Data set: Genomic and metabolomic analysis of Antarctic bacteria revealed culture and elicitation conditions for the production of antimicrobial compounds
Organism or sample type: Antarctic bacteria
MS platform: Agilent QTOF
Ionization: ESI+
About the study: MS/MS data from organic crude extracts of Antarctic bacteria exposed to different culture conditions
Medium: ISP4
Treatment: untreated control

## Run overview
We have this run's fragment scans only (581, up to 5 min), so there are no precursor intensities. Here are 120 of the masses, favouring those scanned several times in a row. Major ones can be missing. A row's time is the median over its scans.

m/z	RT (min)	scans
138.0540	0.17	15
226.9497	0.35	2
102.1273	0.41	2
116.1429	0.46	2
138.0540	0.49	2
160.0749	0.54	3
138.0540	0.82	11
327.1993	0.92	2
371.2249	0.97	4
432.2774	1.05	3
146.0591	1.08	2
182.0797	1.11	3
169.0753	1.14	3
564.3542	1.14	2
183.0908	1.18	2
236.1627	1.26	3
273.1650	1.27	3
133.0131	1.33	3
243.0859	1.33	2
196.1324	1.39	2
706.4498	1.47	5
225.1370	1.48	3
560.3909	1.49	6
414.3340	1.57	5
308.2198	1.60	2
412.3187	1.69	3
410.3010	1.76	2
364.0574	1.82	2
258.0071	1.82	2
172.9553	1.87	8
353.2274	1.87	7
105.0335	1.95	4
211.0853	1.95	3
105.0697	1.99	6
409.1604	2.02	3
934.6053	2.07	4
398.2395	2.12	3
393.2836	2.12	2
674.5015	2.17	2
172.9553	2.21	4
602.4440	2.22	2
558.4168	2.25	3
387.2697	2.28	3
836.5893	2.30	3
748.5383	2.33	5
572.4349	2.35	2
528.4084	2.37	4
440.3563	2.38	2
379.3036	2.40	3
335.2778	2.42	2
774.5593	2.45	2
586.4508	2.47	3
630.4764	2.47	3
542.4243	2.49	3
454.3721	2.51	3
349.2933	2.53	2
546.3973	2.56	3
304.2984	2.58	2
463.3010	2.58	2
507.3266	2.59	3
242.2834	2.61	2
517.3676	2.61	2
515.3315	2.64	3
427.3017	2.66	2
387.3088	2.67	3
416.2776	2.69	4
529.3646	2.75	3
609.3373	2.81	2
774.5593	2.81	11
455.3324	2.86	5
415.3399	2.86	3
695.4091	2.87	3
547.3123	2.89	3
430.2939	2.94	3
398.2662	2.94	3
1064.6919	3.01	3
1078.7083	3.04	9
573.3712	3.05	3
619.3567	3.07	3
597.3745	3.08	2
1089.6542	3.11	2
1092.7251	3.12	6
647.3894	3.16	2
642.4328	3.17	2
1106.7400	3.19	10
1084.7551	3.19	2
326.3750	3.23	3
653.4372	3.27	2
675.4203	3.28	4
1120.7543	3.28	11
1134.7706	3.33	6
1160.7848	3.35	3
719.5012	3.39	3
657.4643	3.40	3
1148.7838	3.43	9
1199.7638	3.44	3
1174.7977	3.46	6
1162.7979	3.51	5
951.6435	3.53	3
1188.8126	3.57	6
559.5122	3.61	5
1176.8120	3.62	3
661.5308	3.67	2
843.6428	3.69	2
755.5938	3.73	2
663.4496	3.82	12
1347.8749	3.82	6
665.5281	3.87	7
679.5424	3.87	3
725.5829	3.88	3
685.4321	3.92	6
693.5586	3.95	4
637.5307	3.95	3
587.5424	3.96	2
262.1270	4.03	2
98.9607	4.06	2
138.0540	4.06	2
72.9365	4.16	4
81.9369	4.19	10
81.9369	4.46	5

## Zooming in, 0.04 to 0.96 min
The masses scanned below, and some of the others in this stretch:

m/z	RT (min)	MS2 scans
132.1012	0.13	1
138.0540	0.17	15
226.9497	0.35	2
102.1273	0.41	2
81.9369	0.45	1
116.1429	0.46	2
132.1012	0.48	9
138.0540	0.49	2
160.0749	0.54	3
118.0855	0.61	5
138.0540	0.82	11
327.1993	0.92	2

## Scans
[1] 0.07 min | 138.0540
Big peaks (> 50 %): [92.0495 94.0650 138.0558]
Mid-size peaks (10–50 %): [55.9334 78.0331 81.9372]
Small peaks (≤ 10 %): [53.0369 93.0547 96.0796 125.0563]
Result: Ion formula C7H8NO2+; adduct and structure open. Class: Pyridines and derivatives.
Annotated peaks: 53.0369 C4H5+ loss of C3H3NO2; 78.0331 C5H4N+ loss of C2H4O2; 92.0495 C6H6N+ loss of CH2O2; 94.0650 C6H8N+ loss of CO2; 138.0558 C7H8NO2+ precursor

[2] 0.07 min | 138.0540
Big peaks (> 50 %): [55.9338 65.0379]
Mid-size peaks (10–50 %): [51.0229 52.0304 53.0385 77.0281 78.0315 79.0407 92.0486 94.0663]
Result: Ion formula C7H8NO2+; adduct and structure open. Class: Pyridines and derivatives.
Annotated peaks: 51.0229 C4H3+ loss of C3H5NO2; 53.0385 C4H5+ loss of C3H3NO2; 65.0379 C5H5+ loss of C2H3NO2; 92.0486 C6H6N+ loss of CH2O2; 94.0663 C6H8N+ loss of CO2

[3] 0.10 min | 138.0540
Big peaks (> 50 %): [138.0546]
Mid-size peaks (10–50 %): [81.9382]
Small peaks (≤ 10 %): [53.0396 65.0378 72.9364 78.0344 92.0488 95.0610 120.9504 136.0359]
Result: Ion formula C7H8NO2+; adduct and structure open. This scan alone may not settle the call.

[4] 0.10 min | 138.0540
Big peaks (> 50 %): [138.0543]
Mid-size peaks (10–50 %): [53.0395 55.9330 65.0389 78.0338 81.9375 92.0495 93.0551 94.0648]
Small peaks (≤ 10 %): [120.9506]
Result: Ion formula C7H8NO2+; adduct and structure open. Class: Pyridines and derivatives.
Annotated peaks: 53.0395 C4H5+ loss of C3H3NO2; 65.0389 C5H5+ loss of C2H3NO2; 78.0338 C5H4N+ loss of C2H4O2; 92.0495 C6H6N+ loss of CH2O2; 94.0648 C6H8N+ loss of CO2; 138.0543 C7H8NO2+ precursor

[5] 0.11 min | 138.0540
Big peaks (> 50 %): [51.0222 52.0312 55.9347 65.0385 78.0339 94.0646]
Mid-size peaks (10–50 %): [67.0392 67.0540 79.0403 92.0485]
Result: Ion formula C7H8NO2+; adduct and structure open. Class: Pyridines and derivatives.
Annotated peaks: 51.0222 C4H3+ loss of C3H5NO2; 65.0385 C5H5+ loss of C2H3NO2; 67.0540 C5H7+ loss of C2HNO2; 78.0339 C5H4N+ loss of C2H4O2; 92.0485 C6H6N+ loss of CH2O2; 94.0646 C6H8N+ loss of CO2

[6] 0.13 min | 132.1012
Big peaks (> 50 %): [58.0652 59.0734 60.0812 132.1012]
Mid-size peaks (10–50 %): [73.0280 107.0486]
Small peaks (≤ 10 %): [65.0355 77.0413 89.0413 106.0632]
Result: Ion C6H14NO2+, likely [M+H]+ of C6H13NO2; structure open.
Ranked candidates for C6H13NO2 [M+H]+: Beta-alanine betaine, C[N+](C)(C)CCC(=O)[O-] 56%; something else 44%
Annotated peaks: 58.0652 C3H8N+ loss of C3H6O2; 60.0812 C3H10N+ loss of C3H4O2; 73.0280 C3H5O2+ loss of C3H9N; 132.1012 C6H14NO2+ precursor

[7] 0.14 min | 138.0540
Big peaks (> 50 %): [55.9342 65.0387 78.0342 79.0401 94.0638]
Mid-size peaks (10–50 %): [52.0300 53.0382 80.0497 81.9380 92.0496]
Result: Ion formula C7H8NO2+; adduct and structure open.
Annotated peaks: 53.0382 C4H5+ loss of C3H3NO2; 65.0387 C5H5+ loss of C2H3NO2; 78.0342 C5H4N+ loss of C2H4O2; 80.0497 C5H6N+ loss of C2H2O2; 92.0496 C6H6N+ loss of CH2O2; 94.0638 C6H8N+ loss of CO2

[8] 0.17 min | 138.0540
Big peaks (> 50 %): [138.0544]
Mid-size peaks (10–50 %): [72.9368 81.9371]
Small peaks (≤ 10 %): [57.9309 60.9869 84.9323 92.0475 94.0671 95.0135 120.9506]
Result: Ion formula C7H8NO2+; adduct and structure open. This scan alone may not settle the call.

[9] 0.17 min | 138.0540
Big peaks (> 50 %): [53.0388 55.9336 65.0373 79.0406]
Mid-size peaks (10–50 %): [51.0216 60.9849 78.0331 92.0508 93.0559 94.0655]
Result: Ion formula C7H8NO2+; adduct and structure open. Class: Pyridines and derivatives.
Annotated peaks: 51.0216 C4H3+ loss of C3H5NO2; 53.0388 C4H5+ loss of C3H3NO2; 65.0373 C5H5+ loss of C2H3NO2; 78.0331 C5H4N+ loss of C2H4O2; 92.0508 C6H6N+ loss of CH2O2; 94.0655 C6H8N+ loss of CO2

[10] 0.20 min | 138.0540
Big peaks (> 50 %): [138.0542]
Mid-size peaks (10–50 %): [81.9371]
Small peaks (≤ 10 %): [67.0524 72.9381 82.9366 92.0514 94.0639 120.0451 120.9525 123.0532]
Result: Ion formula C7H8NO2+; adduct and structure open. This scan alone may not settle the call.

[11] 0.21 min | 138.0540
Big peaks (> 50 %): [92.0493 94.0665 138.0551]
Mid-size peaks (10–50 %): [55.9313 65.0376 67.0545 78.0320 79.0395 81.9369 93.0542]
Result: Ion formula C7H8NO2+; adduct and structure open. Class: Pyridines and derivatives.
Annotated peaks: 65.0376 C5H5+ loss of C2H3NO2; 67.0545 C5H7+ loss of C2HNO2; 78.0320 C5H4N+ loss of C2H4O2; 92.0493 C6H6N+ loss of CH2O2; 138.0551 C7H8NO2+ precursor

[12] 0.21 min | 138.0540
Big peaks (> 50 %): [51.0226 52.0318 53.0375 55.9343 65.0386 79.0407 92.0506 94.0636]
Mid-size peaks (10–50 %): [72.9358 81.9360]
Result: [M]+ of C7H8NO2; best candidate, uncertain: Trigonelline, C[n+]1cccc(C(=O)[O-])c1. Class: Pyridines and derivatives.
Ranked candidates: Trigonelline, C[n+]1cccc(C(=O)[O-])c1 as [M]+ 56%; Homarine, C[n+]1ccccc1C(=O)[O-] as [M+H]+ 8%; something else 36%
Annotated peaks: 51.0226 C4H3+ loss of C3H5NO2; 53.0375 C4H5+ loss of C3H3NO2; 65.0386 C5H5+ loss of C2H3NO2; 92.0506 C6H6N+ loss of CH2O2; 94.0636 C6H8N+ loss of CO2

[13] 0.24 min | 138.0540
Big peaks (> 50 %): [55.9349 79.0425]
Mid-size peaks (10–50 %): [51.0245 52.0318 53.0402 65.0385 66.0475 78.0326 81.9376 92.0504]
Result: Ion formula C7H8NO2+; adduct and structure open. Class: Pyridines and derivatives.
Annotated peaks: 65.0385 C5H5+ loss of C2H3NO2; 78.0326 C5H4N+ loss of C2H4O2; 92.0504 C6H6N+ loss of CH2O2

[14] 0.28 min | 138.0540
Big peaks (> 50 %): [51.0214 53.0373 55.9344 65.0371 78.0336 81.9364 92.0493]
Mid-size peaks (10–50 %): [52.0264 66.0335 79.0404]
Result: Ion formula C7H8NO2+; adduct and structure open. Class: Pyridines and derivatives.
Annotated peaks: 51.0214 C4H3+ loss of C3H5NO2; 53.0373 C4H5+ loss of C3H3NO2; 65.0371 C5H5+ loss of C2H3NO2; 66.0335 C4H4N+ loss of C3H4O2; 78.0336 C5H4N+ loss of C2H4O2; 92.0493 C6H6N+ loss of CH2O2

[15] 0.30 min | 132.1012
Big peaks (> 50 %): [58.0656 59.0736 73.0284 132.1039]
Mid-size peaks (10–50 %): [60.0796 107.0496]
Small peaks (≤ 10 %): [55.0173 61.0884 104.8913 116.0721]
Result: Candidate ion formulas, none certain: C6H14NO2+ 0.57. Under C6H14NO2+: peaks explained: 73.0284 C3H5O2+, 58.0656 C3H8N+, 55.0173 C3H3O+. Losses from the precursor: C3H9N to 73.0284.

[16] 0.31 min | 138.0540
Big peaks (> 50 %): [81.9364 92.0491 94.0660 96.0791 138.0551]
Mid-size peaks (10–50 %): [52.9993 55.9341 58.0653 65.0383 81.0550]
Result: Ion formula C7H8NO2+; adduct and structure open.

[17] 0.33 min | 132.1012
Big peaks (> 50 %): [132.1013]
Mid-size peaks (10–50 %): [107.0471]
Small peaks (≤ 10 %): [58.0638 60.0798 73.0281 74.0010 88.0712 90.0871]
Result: Ion formula C6H14NO2+; adduct and structure open. This scan alone may not settle the call.

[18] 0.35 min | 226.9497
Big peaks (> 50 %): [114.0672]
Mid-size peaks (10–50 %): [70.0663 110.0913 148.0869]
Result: Reads as salt cluster ion. This scan alone may not settle the call.

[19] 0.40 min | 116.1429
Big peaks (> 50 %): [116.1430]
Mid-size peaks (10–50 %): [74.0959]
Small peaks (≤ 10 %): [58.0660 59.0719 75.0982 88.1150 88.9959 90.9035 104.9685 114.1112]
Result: Ion formula C7H18N+; adduct and structure open. Class: Organonitrogen compounds.
Annotated peaks: 74.0959 C4H12N+ loss of C3H6; 116.1430 C7H18N+ precursor

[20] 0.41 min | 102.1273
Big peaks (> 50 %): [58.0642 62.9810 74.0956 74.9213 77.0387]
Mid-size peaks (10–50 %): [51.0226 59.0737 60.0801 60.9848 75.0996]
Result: Ion formula probably C6H16N+. Some main peaks are unassigned, so the spectrum may be mixed.

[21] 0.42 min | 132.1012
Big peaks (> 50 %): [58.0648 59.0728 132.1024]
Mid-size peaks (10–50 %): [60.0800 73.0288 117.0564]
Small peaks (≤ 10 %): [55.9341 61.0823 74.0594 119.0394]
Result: Ion C6H14NO2+, likely [M+H]+ of C6H13NO2; structure open.
Ranked candidates for C6H13NO2 [M+H]+: Beta-alanine betaine, C[N+](C)(C)CCC(=O)[O-] 54%; something else 46%
Annotated peaks: 58.0648 C3H8N+ loss of C3H6O2; 60.0800 C3H10N+ loss of C3H4O2; 73.0288 C3H5O2+ loss of C3H9N; 74.0594 C3H8NO+ loss of C3H6O; 132.1024 C6H14NO2+ precursor

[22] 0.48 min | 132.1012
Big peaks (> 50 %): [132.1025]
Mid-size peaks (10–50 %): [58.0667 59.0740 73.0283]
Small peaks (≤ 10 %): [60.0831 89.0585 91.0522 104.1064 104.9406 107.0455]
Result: Ion formula C6H14NO2+; adduct and structure open. This scan alone may not settle the call.

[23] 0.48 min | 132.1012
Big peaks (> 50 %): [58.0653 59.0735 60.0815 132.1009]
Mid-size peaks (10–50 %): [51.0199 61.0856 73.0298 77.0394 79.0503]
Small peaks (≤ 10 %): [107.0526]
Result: Ion formula C6H14NO2+; adduct and structure open. This scan alone may not settle the call.
Ranked candidates: (2-hydroxy-3-oxopropyl)-trimethylazanium, C[N+](C)(C)CC(O)C=O as [M]+ 17%; Beta-alanine betaine, C[N+](C)(C)CCC(=O)[O-] as [M+H]+ 13%; something else 70%
Annotated peaks: 58.0653 C3H8N+ loss of C3H6O2; 60.0815 C3H10N+ loss of C3H4O2; 132.1009 C6H14NO2+ precursor

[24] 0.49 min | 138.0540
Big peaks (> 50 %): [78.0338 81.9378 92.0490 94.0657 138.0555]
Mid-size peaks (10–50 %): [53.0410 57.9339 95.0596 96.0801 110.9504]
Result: Ion formula C7H8NO2+; adduct and structure open. Class: Pyridines and derivatives.
Annotated peaks: 78.0338 C5H4N+ loss of C2H4O2; 92.0490 C6H6N+ loss of CH2O2; 94.0657 C6H8N+ loss of CO2; 138.0555 C7H8NO2+ precursor

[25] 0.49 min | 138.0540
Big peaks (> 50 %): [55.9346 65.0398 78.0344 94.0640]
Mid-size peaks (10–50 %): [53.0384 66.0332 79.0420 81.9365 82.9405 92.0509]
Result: Ion formula C7H8NO2+; adduct and structure open. Class: Pyridines and derivatives.
Annotated peaks: 53.0384 C4H5+ loss of C3H3NO2; 65.0398 C5H5+ loss of C2H3NO2; 66.0332 C4H4N+ loss of C3H4O2; 78.0344 C5H4N+ loss of C2H4O2; 94.0640 C6H8N+ loss of CO2

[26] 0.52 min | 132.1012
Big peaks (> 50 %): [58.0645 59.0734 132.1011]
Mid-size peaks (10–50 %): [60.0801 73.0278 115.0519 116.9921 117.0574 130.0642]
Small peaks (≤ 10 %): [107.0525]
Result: Ion formula C6H14NO2+; adduct and structure open. This scan alone may not settle the call.
Ranked candidates: (2-hydroxy-3-oxopropyl)-trimethylazanium, C[N+](C)(C)CC(O)C=O as [M]+ 17%; Beta-alanine betaine, C[N+](C)(C)CCC(=O)[O-] as [M+H]+ 13%; something else 70%
Annotated peaks: 58.0645 C3H8N+ loss of C3H6O2; 60.0801 C3H10N+ loss of C3H4O2; 73.0278 C3H5O2+ loss of C3H9N; 132.1011 C6H14NO2+ precursor

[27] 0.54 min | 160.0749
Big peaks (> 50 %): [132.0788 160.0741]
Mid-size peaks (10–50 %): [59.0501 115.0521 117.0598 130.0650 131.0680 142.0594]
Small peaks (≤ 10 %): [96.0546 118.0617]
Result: Ion C10H10NO+, likely [M+H]+ of C10H9NO; structure open.

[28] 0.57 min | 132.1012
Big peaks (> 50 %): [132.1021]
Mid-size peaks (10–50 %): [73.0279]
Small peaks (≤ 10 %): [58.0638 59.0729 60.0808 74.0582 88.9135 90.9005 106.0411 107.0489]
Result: Ion formula C6H14NO2+; adduct and structure open.
Annotated peaks: 58.0638 C3H8N+ loss of C3H6O2; 60.0808 C3H10N+ loss of C3H4O2; 73.0279 C3H5O2+ loss of C3H9N; 74.0582 C3H8NO+ loss of C3H6O; 132.1021 C6H14NO2+ precursor

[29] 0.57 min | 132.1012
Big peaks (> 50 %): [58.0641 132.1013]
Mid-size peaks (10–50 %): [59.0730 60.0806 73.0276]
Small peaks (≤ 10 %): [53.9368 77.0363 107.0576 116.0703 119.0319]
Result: Ion formula C6H14NO2+; adduct and structure open. Class: Organonitrogen compounds.
Ranked candidates for C6H13NO2 [M+H]+: Beta-alanine betaine, C[N+](C)(C)CCC(=O)[O-] 44%; something else 56%
Annotated peaks: 58.0641 C3H8N+ loss of C3H6O2; 60.0806 C3H10N+ loss of C3H4O2; 73.0276 C3H5O2+ loss of C3H9N; 116.0703 C5H10NO2+ loss of CH4; 132.1013 C6H14NO2+ precursor

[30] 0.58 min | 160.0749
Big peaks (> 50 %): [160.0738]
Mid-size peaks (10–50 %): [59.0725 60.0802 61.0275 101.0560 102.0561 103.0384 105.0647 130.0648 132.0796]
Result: Ion C10H10NO+, likely [M+H]+ of C10H9NO; structure open.

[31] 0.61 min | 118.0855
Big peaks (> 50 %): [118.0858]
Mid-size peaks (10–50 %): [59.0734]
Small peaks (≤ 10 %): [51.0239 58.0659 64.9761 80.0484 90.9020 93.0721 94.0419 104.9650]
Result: Ion formula C5H12NO2+; adduct and structure open.

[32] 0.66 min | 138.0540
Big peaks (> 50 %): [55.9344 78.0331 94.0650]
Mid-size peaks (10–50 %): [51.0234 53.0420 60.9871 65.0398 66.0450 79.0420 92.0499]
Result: Ion formula C7H8NO2+; adduct and structure open.
Annotated peaks: 51.0234 C4H3+ loss of C3H5NO2; 65.0398 C5H5+ loss of C2H3NO2; 78.0331 C5H4N+ loss of C2H4O2; 92.0499 C6H6N+ loss of CH2O2; 94.0650 C6H8N+ loss of CO2

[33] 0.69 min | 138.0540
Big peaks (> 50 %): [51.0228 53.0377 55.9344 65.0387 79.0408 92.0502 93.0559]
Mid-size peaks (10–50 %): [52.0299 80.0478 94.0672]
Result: Ion formula C7H8NO2+; adduct and structure open.
Annotated peaks: 51.0228 C4H3+ loss of C3H5NO2; 53.0377 C4H5+ loss of C3H3NO2; 65.0387 C5H5+ loss of C2H3NO2; 80.0478 C5H6N+ loss of C2H2O2; 92.0502 C6H6N+ loss of CH2O2

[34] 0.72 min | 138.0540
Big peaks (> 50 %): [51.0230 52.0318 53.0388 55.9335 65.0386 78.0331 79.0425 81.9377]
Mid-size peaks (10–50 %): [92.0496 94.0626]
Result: Ion formula C7H8NO2+; adduct and structure open. Class: Pyridines and derivatives.
Annotated peaks: 51.0230 C4H3+ loss of C3H5NO2; 53.0388 C4H5+ loss of C3H3NO2; 65.0386 C5H5+ loss of C2H3NO2; 78.0331 C5H4N+ loss of C2H4O2; 92.0496 C6H6N+ loss of CH2O2

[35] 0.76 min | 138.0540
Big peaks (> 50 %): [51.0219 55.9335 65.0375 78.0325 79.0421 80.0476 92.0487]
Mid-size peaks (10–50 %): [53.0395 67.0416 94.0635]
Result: Ion formula C7H8NO2+; adduct and structure open. Class: Pyridines and derivatives.
Annotated peaks: 51.0219 C4H3+ loss of C3H5NO2; 53.0395 C4H5+ loss of C3H3NO2; 65.0375 C5H5+ loss of C2H3NO2; 78.0325 C5H4N+ loss of C2H4O2; 80.0476 C5H6N+ loss of C2H2O2; 92.0487 C6H6N+ loss of CH2O2; 94.0635 C6H8N+ loss of CO2

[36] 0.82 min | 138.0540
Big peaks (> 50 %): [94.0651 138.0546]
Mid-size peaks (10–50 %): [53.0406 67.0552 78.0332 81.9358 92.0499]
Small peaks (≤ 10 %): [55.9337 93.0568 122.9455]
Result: Ion formula C7H8NO2+; adduct and structure open. Class: Pyridines and derivatives.
Annotated peaks: 67.0552 C5H7+ loss of C2HNO2; 78.0332 C5H4N+ loss of C2H4O2; 92.0499 C6H6N+ loss of CH2O2; 94.0651 C6H8N+ loss of CO2; 138.0546 C7H8NO2+ precursor

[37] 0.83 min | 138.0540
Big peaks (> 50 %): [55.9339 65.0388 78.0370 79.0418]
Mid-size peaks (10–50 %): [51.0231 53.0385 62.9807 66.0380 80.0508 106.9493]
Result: Ion formula C7H8NO2+; adduct and structure open. Class: Pyridines and derivatives.
Annotated peaks: 51.0231 C4H3+ loss of C3H5NO2; 53.0385 C4H5+ loss of C3H3NO2; 65.0388 C5H5+ loss of C2H3NO2; 80.0508 C5H6N+ loss of C2H2O2

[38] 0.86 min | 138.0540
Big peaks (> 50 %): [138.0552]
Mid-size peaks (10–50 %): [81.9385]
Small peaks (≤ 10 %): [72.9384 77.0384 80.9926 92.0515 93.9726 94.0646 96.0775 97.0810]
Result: Ion formula probably C7H8NO2+.

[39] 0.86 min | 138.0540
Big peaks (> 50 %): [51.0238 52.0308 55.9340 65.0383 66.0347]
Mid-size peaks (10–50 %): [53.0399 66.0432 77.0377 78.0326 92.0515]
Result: Ion formula C7H8NO2+; adduct and structure open. Class: Pyridines and derivatives.
Annotated peaks: 51.0238 C4H3+ loss of C3H5NO2; 53.0399 C4H5+ loss of C3H3NO2; 65.0383 C5H5+ loss of C2H3NO2; 66.0347 C4H4N+ loss of C3H4O2; 77.0377 C6H5+ loss of CH3NO2; 78.0326 C5H4N+ loss of C2H4O2

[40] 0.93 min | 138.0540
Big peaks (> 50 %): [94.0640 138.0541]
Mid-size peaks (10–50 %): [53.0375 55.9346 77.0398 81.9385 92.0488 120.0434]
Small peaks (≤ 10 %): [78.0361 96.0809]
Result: Ion formula C7H8NO2+; adduct and structure open. Class: Pyridines and derivatives.
Annotated peaks: 53.0375 C4H5+ loss of C3H3NO2; 77.0398 C6H5+ loss of CH3NO2; 92.0488 C6H6N+ loss of CH2O2; 94.0640 C6H8N+ loss of CO2; 120.0434 C7H6NO+ loss of H2O; 138.0541 C7H8NO2+ precursor

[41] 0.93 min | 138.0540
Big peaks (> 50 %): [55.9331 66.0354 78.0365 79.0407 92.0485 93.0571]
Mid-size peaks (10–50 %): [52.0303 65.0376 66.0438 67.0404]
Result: Ion formula C7H8NO2+; adduct and structure open. Some main peaks are unassigned, so the spectrum may be mixed.

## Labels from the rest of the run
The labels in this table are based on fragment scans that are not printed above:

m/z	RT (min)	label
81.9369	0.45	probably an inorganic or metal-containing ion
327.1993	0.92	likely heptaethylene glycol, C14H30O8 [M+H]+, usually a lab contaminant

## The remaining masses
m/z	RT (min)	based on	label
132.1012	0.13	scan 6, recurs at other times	probably C6H13NO2 [M+H]+ (perhaps background, or a peak's tail)
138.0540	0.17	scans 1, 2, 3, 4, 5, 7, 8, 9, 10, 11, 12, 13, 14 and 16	tentatively Trigonelline, C7H8NO2 [M]+
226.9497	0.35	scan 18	probably a salt cluster ion
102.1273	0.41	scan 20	tentatively C6H16N+ (the spectrum may be mixed)
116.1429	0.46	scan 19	C7H18N+
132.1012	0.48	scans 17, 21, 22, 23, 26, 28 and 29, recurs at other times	probably C6H13NO2 [M+H]+ (perhaps background, or a peak's tail)
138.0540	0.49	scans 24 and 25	C7H8NO2+
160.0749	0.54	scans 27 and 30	probably C10H9NO [M+H]+
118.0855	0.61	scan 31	probably C5H12NO2+
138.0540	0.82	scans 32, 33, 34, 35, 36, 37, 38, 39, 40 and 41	C7H8NO2+